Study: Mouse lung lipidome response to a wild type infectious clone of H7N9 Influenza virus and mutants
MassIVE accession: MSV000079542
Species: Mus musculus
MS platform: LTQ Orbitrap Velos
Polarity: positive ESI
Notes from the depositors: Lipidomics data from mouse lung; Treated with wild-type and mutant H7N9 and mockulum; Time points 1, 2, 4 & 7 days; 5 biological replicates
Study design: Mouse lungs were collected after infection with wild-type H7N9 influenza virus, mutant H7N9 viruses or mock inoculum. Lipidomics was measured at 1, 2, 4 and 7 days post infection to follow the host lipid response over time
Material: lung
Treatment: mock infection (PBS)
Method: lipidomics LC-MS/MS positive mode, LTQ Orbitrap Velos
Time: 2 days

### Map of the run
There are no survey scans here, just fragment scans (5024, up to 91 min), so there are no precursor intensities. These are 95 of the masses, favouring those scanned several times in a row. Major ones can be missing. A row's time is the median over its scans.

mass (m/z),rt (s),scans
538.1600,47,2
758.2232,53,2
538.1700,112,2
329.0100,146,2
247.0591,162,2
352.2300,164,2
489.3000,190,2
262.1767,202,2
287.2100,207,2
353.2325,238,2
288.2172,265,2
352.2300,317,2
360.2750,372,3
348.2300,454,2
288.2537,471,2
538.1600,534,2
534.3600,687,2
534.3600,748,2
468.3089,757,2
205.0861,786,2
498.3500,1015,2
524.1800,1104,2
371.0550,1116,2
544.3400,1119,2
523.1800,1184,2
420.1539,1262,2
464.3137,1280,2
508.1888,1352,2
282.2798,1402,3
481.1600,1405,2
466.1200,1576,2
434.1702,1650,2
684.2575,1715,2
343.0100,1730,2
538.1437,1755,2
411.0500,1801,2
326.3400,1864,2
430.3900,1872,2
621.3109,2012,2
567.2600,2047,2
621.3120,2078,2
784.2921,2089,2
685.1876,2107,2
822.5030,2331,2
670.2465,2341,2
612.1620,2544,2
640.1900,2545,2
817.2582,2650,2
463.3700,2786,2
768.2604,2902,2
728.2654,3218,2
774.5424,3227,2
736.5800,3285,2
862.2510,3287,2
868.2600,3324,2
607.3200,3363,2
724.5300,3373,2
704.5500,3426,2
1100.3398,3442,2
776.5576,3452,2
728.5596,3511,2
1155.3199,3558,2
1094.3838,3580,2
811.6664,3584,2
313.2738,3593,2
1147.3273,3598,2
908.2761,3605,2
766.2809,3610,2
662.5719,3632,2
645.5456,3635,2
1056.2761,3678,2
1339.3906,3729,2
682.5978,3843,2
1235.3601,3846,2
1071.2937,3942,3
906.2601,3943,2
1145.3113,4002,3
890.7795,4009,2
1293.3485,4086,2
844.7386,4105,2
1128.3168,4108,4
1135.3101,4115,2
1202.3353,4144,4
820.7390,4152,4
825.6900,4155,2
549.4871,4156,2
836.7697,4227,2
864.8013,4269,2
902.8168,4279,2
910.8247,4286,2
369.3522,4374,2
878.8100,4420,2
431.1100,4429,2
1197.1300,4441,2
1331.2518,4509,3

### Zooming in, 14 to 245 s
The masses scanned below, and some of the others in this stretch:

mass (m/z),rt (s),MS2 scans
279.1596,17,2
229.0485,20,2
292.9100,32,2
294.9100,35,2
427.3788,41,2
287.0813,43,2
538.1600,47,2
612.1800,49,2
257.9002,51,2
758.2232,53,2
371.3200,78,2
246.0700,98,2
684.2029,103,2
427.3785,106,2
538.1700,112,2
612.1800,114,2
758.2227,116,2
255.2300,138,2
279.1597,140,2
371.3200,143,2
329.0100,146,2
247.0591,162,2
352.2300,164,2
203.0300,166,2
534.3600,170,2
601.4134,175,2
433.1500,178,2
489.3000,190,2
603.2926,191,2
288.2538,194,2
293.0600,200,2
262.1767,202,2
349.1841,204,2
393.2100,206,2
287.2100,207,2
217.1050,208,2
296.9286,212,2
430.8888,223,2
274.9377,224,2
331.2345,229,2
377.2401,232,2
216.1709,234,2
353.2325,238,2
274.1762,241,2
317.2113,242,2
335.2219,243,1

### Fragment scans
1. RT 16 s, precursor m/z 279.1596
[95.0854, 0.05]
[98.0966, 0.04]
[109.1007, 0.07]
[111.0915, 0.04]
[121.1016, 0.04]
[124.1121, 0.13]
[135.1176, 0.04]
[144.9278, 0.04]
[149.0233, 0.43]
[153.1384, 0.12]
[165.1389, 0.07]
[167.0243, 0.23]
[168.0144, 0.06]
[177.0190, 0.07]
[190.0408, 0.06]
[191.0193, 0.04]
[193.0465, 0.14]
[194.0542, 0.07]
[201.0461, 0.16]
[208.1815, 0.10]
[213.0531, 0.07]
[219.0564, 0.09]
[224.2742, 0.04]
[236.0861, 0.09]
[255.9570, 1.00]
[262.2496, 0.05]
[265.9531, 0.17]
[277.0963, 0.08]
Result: Composition C16H23O4+; not identified further. This scan alone may not settle the call.

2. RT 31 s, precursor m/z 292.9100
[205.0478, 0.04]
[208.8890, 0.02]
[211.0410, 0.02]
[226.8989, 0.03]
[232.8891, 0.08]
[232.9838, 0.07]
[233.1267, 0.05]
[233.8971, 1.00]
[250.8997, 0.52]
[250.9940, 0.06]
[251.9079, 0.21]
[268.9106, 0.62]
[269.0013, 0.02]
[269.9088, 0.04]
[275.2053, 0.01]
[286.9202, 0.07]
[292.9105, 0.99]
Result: Reads as inorganic or metal-containing ion. Estimated probability 0.80.

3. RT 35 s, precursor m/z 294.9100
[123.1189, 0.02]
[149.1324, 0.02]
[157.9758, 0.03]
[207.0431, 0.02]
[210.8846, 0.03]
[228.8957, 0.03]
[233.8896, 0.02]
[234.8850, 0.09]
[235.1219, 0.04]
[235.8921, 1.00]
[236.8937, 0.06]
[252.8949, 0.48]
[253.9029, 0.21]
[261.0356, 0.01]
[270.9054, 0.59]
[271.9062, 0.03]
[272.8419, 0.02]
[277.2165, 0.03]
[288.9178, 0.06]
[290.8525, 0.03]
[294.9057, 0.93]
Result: Reads as inorganic or metal-containing ion. Estimated probability 0.80.

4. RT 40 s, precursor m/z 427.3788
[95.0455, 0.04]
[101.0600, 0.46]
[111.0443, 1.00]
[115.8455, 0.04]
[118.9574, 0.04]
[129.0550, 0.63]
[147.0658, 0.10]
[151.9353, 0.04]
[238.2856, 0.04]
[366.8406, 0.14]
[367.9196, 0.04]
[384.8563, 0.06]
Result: Ion C26H51O4+, likely [M+H]+ of C26H50O4; structure open. Estimated probability 0.98.
Chance of each structure for C26H50O4 [M+H]+:
bis(8-methylnonyl) hexanedioate, CC(C)CCCCCCCOC(=O)CCCCC(=O)OCCCCCCCC(C)C, p=21%
didecyl hexanedioate, CCCCCCCCCCOC(=O)CCCCC(=O)OCCCCCCCCCC, p=8%
bis(5-methyl-2-propan-2-ylhexyl) hexanedioate, CC(C)CCC(COC(=O)CCCCC(=O)OCC(CCC(C)C)C(C)C)C(C)C, p=3%
not listed, p=68%
Peak assignments:
m/z 101.0600 C5H9O2+
m/z 111.0443 C6H7O2+
m/z 129.0550 C6H9O3+
m/z 147.0658 C6H11O4+

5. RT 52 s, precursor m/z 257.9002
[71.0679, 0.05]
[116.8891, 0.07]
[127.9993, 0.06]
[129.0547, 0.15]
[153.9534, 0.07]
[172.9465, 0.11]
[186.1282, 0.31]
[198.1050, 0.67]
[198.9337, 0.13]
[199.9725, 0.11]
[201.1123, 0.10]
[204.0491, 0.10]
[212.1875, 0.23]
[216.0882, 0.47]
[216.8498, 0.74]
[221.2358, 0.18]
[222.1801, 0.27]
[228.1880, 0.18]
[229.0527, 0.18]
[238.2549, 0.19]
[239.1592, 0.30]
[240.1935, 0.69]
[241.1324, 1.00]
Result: Reads as inorganic or metal-containing ion. This scan alone may not settle the call. Estimated probability 0.78.

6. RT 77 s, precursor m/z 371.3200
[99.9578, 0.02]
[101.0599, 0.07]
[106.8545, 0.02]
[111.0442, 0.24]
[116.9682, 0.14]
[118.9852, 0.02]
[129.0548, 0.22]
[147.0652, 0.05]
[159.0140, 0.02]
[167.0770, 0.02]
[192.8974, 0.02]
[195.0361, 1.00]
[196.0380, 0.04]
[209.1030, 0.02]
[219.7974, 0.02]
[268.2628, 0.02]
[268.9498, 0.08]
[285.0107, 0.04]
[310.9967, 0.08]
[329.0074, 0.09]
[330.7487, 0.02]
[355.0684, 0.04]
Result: By mass alone: 129.0548 C6H9O3+, 111.0442 C6H7O2+, 101.0599 C5H9O2+. No confident formula. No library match.

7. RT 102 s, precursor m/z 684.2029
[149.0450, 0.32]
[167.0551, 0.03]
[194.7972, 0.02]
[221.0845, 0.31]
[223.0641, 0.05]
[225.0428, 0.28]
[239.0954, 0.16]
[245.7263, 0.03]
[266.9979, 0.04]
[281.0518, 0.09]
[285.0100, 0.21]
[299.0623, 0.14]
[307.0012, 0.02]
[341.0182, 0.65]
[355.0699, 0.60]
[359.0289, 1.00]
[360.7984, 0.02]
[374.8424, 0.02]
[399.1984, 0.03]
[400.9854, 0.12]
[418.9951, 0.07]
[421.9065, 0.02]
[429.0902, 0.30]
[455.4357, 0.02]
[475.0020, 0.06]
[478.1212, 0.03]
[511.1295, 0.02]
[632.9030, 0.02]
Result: Reads as siloxane background ion. Estimated probability 0.95.

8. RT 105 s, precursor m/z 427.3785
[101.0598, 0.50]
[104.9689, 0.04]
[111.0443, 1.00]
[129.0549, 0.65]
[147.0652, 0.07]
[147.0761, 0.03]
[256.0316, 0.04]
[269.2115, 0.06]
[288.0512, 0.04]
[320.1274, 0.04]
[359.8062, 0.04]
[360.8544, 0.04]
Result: Ion C26H51O4+, likely [M+H]+ of C26H50O4; structure open. Estimated probability 0.99. Likely class: Fatty Acyls.
Chance of each structure for C26H50O4 [M+H]+:
bis(8-methylnonyl) hexanedioate, CC(C)CCCCCCCOC(=O)CCCCC(=O)OCCCCCCCC(C)C, p=21%
didecyl hexanedioate, CCCCCCCCCCOC(=O)CCCCC(=O)OCCCCCCCCCC, p=8%
bis(5-methyl-2-propan-2-ylhexyl) hexanedioate, CC(C)CCC(COC(=O)CCCCC(=O)OCC(CCC(C)C)C(C)C)C(C)C, p=3%
not listed, p=68%
Peak assignments:
m/z 101.0598 C5H9O2+
m/z 111.0443 C6H7O2+
m/z 129.0549 C6H9O3+
m/z 147.0652 C6H11O4+
m/z 269.2115 C16H29O3+ (C10H22O lost)

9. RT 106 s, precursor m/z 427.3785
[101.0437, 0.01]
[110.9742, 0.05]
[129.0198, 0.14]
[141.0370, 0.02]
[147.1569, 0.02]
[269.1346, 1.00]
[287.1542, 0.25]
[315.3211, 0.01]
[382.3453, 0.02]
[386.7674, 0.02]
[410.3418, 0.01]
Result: Composition C26H51O4+; not identified further. This scan alone may not settle the call. Much of the strong signal is not assigned to this ion.

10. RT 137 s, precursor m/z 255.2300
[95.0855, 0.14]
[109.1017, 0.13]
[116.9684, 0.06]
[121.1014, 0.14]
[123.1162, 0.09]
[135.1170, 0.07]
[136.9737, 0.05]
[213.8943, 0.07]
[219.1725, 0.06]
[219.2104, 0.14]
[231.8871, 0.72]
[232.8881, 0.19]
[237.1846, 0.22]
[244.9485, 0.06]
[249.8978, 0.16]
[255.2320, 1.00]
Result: Losses from the precursor: 2 H2O to 219.2104. By mass alone: 95.0855 C7H11+. No confident formula. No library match.

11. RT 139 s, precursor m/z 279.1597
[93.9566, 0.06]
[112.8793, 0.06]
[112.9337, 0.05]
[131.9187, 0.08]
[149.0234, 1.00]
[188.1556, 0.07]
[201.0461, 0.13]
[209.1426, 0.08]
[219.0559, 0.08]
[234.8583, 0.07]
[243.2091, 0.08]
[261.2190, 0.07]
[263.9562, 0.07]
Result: Best ion formula, uncertain: C16H23O4+. Estimated probability 0.82. Likely class: Benzene and substituted derivatives.
Peak assignments:
m/z 149.0234 C8H5O3+ (C8H18O lost)

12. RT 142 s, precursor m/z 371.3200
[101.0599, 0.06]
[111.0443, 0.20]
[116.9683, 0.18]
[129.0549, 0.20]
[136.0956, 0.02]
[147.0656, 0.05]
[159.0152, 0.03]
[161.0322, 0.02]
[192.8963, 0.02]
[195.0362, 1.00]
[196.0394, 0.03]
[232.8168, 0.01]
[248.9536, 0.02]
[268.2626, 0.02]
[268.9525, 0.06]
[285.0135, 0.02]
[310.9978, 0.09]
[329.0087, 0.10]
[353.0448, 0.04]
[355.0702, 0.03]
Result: By mass alone: 147.0656 C6H11O4+, 129.0549 C6H9O3+, 111.0443 C6H7O2+, 101.0599 C5H9O2+. No confident formula. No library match.

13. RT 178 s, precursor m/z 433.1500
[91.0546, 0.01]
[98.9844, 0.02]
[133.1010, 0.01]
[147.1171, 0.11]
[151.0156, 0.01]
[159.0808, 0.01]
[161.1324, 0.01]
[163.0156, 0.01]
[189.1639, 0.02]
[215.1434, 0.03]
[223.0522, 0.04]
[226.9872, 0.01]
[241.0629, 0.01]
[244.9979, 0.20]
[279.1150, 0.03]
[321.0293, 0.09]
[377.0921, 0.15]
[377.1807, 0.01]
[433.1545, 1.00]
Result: By mass alone: 161.1324 C12H17+, 147.1171 C11H15+. No confident formula. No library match.

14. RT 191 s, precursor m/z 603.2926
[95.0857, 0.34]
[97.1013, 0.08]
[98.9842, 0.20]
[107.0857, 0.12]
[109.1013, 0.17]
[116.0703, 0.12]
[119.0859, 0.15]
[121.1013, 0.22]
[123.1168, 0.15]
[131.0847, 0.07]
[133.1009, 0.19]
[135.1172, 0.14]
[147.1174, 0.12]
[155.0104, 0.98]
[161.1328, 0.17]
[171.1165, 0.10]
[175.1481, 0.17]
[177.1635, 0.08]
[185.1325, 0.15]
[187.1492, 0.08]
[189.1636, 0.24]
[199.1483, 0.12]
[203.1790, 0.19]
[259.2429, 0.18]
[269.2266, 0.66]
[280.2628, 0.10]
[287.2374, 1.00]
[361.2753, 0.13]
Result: Best ion formula, uncertain: C29H48O11P+. Estimated probability 0.69.
Peak assignments:
m/z 95.0857 C7H11+
m/z 97.1013 C7H13+
m/z 98.9842 H4O4P+
m/z 107.0857 C8H11+
m/z 109.1013 C8H13+
m/z 119.0859 C9H11+
m/z 121.1013 C9H13+
m/z 123.1168 C9H15+
m/z 133.1009 C10H13+
m/z 135.1172 C10H15+
m/z 147.1174 C11H15+
m/z 155.0104 C3H8O5P+
m/z 161.1328 C12H17+
m/z 171.1165 C13H15+
m/z 175.1481 C13H19+
m/z 177.1635 C13H21+
m/z 185.1325 C14H17+
m/z 187.1492 C14H19+
m/z 189.1636 C14H21+
m/z 199.1483 C15H19+
m/z 203.1790 C15H23+
m/z 259.2429 C19H31+
m/z 269.2266 C20H29+
m/z 287.2374 C20H31O+
m/z 361.2753 C23H37O3+

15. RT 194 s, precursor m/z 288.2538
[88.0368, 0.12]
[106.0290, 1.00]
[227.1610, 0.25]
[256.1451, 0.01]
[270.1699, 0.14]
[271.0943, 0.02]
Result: Best ion formula, uncertain: C16H34NO3+.

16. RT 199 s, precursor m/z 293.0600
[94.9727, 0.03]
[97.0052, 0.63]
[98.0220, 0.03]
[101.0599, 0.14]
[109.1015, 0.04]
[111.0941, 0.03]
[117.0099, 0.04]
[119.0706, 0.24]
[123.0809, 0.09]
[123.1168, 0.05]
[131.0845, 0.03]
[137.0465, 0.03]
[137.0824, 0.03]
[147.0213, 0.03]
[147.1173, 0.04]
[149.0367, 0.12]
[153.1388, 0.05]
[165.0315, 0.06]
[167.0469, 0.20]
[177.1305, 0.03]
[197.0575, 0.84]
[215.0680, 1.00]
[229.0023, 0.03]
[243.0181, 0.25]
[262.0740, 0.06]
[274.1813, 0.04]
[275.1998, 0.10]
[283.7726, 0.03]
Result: By mass alone: 123.0809 C8H11O+, 101.0599 C5H9O2+. No confident formula. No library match.

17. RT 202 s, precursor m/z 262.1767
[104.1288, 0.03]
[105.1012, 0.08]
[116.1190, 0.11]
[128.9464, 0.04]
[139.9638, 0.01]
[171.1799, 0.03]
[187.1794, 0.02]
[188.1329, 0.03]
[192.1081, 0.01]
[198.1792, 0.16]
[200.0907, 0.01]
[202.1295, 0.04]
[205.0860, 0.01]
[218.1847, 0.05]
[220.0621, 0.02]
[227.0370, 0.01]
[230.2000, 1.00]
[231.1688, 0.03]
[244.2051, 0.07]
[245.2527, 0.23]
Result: Best ion formula, uncertain: C11H24N3O4+. This scan alone may not settle the call. Much of the strong signal is not assigned to this ion.

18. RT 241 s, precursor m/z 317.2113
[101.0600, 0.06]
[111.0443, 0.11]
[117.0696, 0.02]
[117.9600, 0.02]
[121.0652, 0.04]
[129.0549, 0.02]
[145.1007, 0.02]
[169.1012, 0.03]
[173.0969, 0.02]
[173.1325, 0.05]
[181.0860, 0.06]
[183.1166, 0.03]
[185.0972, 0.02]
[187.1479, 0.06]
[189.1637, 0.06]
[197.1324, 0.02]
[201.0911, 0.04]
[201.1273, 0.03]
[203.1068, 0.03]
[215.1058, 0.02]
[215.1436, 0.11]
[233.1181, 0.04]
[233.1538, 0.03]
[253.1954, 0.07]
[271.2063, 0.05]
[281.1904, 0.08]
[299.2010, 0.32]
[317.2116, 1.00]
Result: Composition C20H29O3+; not identified further. Estimated probability 1.00.
Peak assignments:
m/z 101.0600 C5H9O2+
m/z 111.0443 C6H7O2+
m/z 117.0696 C9H9+
m/z 121.0652 C8H9O+ (C12H20O2 lost)
m/z 129.0549 C6H9O3+ (C14H20 lost)
m/z 145.1007 C11H13+ (C9H16O3 lost)
m/z 169.1012 C13H13+ (C7H16O3 lost)
m/z 173.0969 C12H13O+ (C8H16O2 lost)
m/z 173.1325 C13H17+ (C7H12O3 lost)
m/z 181.0860 C10H13O3+ (C10H16 lost)
m/z 183.1166 C14H15+ (C6H14O3 lost)
m/z 185.0972 C13H13O+ (C7H16O2 lost)
m/z 187.1479 C14H19+ (C6H10O3 lost)
m/z 189.1637 C14H21+ (C6H8O3 lost)
m/z 197.1324 C15H17+ (C5H12O3 lost)
m/z 201.0911 C13H13O2+ (C7H16O lost)
m/z 201.1273 C14H17O+ (C6H12O2 lost)
m/z 203.1068 C13H15O2+ (C7H14O lost)
m/z 215.1436 C15H19O+ (C5H10O2 lost)
m/z 233.1181 C14H17O3+ (C6H12 lost)
m/z 233.1538 C15H21O2+ (C5H8O lost)
m/z 253.1954 C19H25+ (CH2O2 + H2O lost)
m/z 271.2063 C19H27O+ (CH2O2 lost)
m/z 281.1904 C20H25O+ (2 H2O lost)
m/z 299.2010 C20H27O2+ (H2O lost)
m/z 317.2116 C20H29O3+ precursor

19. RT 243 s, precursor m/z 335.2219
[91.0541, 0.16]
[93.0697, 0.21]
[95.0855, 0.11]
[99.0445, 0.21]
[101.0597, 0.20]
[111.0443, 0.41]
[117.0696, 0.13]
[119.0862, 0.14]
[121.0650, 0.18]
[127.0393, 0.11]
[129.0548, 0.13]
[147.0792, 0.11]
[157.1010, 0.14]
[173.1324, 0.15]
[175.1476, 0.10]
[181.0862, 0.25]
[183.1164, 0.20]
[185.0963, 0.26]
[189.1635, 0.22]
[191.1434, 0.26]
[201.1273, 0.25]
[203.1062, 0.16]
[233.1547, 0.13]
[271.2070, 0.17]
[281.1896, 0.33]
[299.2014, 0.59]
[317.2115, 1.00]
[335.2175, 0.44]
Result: Composition C20H31O4+; not identified further. Estimated probability 0.99.
Peak assignments:
m/z 91.0541 C7H7+
m/z 93.0697 C7H9+
m/z 95.0855 C7H11+
m/z 99.0445 C5H7O2+
m/z 101.0597 C5H9O2+
m/z 111.0443 C6H7O2+
m/z 117.0696 C9H9+
m/z 119.0862 C9H11+
m/z 121.0650 C8H9O+
m/z 127.0393 C6H7O3+
m/z 129.0548 C6H9O3+
m/z 157.1010 C12H13+ (C8H18O4 lost)
m/z 173.1324 C13H17+ (C7H14O4 lost)
m/z 175.1476 C13H19+ (C7H12O4 lost)
m/z 181.0862 C10H13O3+ (C10H18O lost)
m/z 183.1164 C14H15+
m/z 189.1635 C14H21+ (C6H10O4 lost)
m/z 191.1434 C13H19O+ (C7H12O3 lost)
m/z 201.1273 C14H17O+ (C6H14O3 lost)
m/z 203.1062 C13H15O2+ (C7H16O2 lost)
m/z 233.1547 C15H21O2+ (C5H10O2 lost)
m/z 271.2070 C19H27O+ (CH2O2 + H2O lost)
m/z 281.1896 C20H25O+ (3 H2O lost)
m/z 299.2014 C20H27O2+ (2 H2O lost)
m/z 317.2115 C20H29O3+ (H2O lost)

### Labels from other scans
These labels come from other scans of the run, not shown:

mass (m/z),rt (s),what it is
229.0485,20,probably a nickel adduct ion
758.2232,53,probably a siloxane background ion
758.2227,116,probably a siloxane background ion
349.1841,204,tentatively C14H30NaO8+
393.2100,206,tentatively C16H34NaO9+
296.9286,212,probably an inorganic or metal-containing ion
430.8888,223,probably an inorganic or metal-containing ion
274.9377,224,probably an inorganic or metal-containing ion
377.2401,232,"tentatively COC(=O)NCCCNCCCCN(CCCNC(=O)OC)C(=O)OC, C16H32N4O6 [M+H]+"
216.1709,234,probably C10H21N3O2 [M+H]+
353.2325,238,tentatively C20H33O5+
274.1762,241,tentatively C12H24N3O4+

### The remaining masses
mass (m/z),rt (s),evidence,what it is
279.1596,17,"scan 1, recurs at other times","probably C16H23O4+ (perhaps background, or a peak's tail)"
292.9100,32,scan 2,probably an inorganic or metal-containing ion
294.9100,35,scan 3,probably an inorganic or metal-containing ion
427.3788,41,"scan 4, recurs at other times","probably C26H50O4 [M+H]+ (perhaps background, or a peak's tail)"
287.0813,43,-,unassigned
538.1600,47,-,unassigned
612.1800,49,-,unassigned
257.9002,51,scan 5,probably an inorganic or metal-containing ion
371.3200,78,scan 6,unassigned
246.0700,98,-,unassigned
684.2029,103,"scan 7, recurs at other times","probably a siloxane background ion (perhaps background, or a peak's tail)"
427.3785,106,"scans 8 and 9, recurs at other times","probably C26H50O4 [M+H]+ (perhaps background, or a peak's tail)"
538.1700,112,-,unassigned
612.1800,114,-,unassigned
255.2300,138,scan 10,unassigned
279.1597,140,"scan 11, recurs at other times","tentatively C16H23O4+ (perhaps background, or a peak's tail)"
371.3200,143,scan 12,unassigned
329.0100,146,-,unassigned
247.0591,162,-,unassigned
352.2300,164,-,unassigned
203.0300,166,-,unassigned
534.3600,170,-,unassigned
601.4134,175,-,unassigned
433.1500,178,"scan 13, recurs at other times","unassigned (perhaps background, or a peak's tail)"
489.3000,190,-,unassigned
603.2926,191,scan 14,tentatively C29H48O11P+
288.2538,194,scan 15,tentatively C16H34NO3+
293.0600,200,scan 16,unassigned
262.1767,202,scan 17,tentatively C11H24N3O4+ (the spectrum may be mixed)
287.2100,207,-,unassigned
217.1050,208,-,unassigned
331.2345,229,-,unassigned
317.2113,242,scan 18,C20H29O3+
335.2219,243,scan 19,C20H31O4+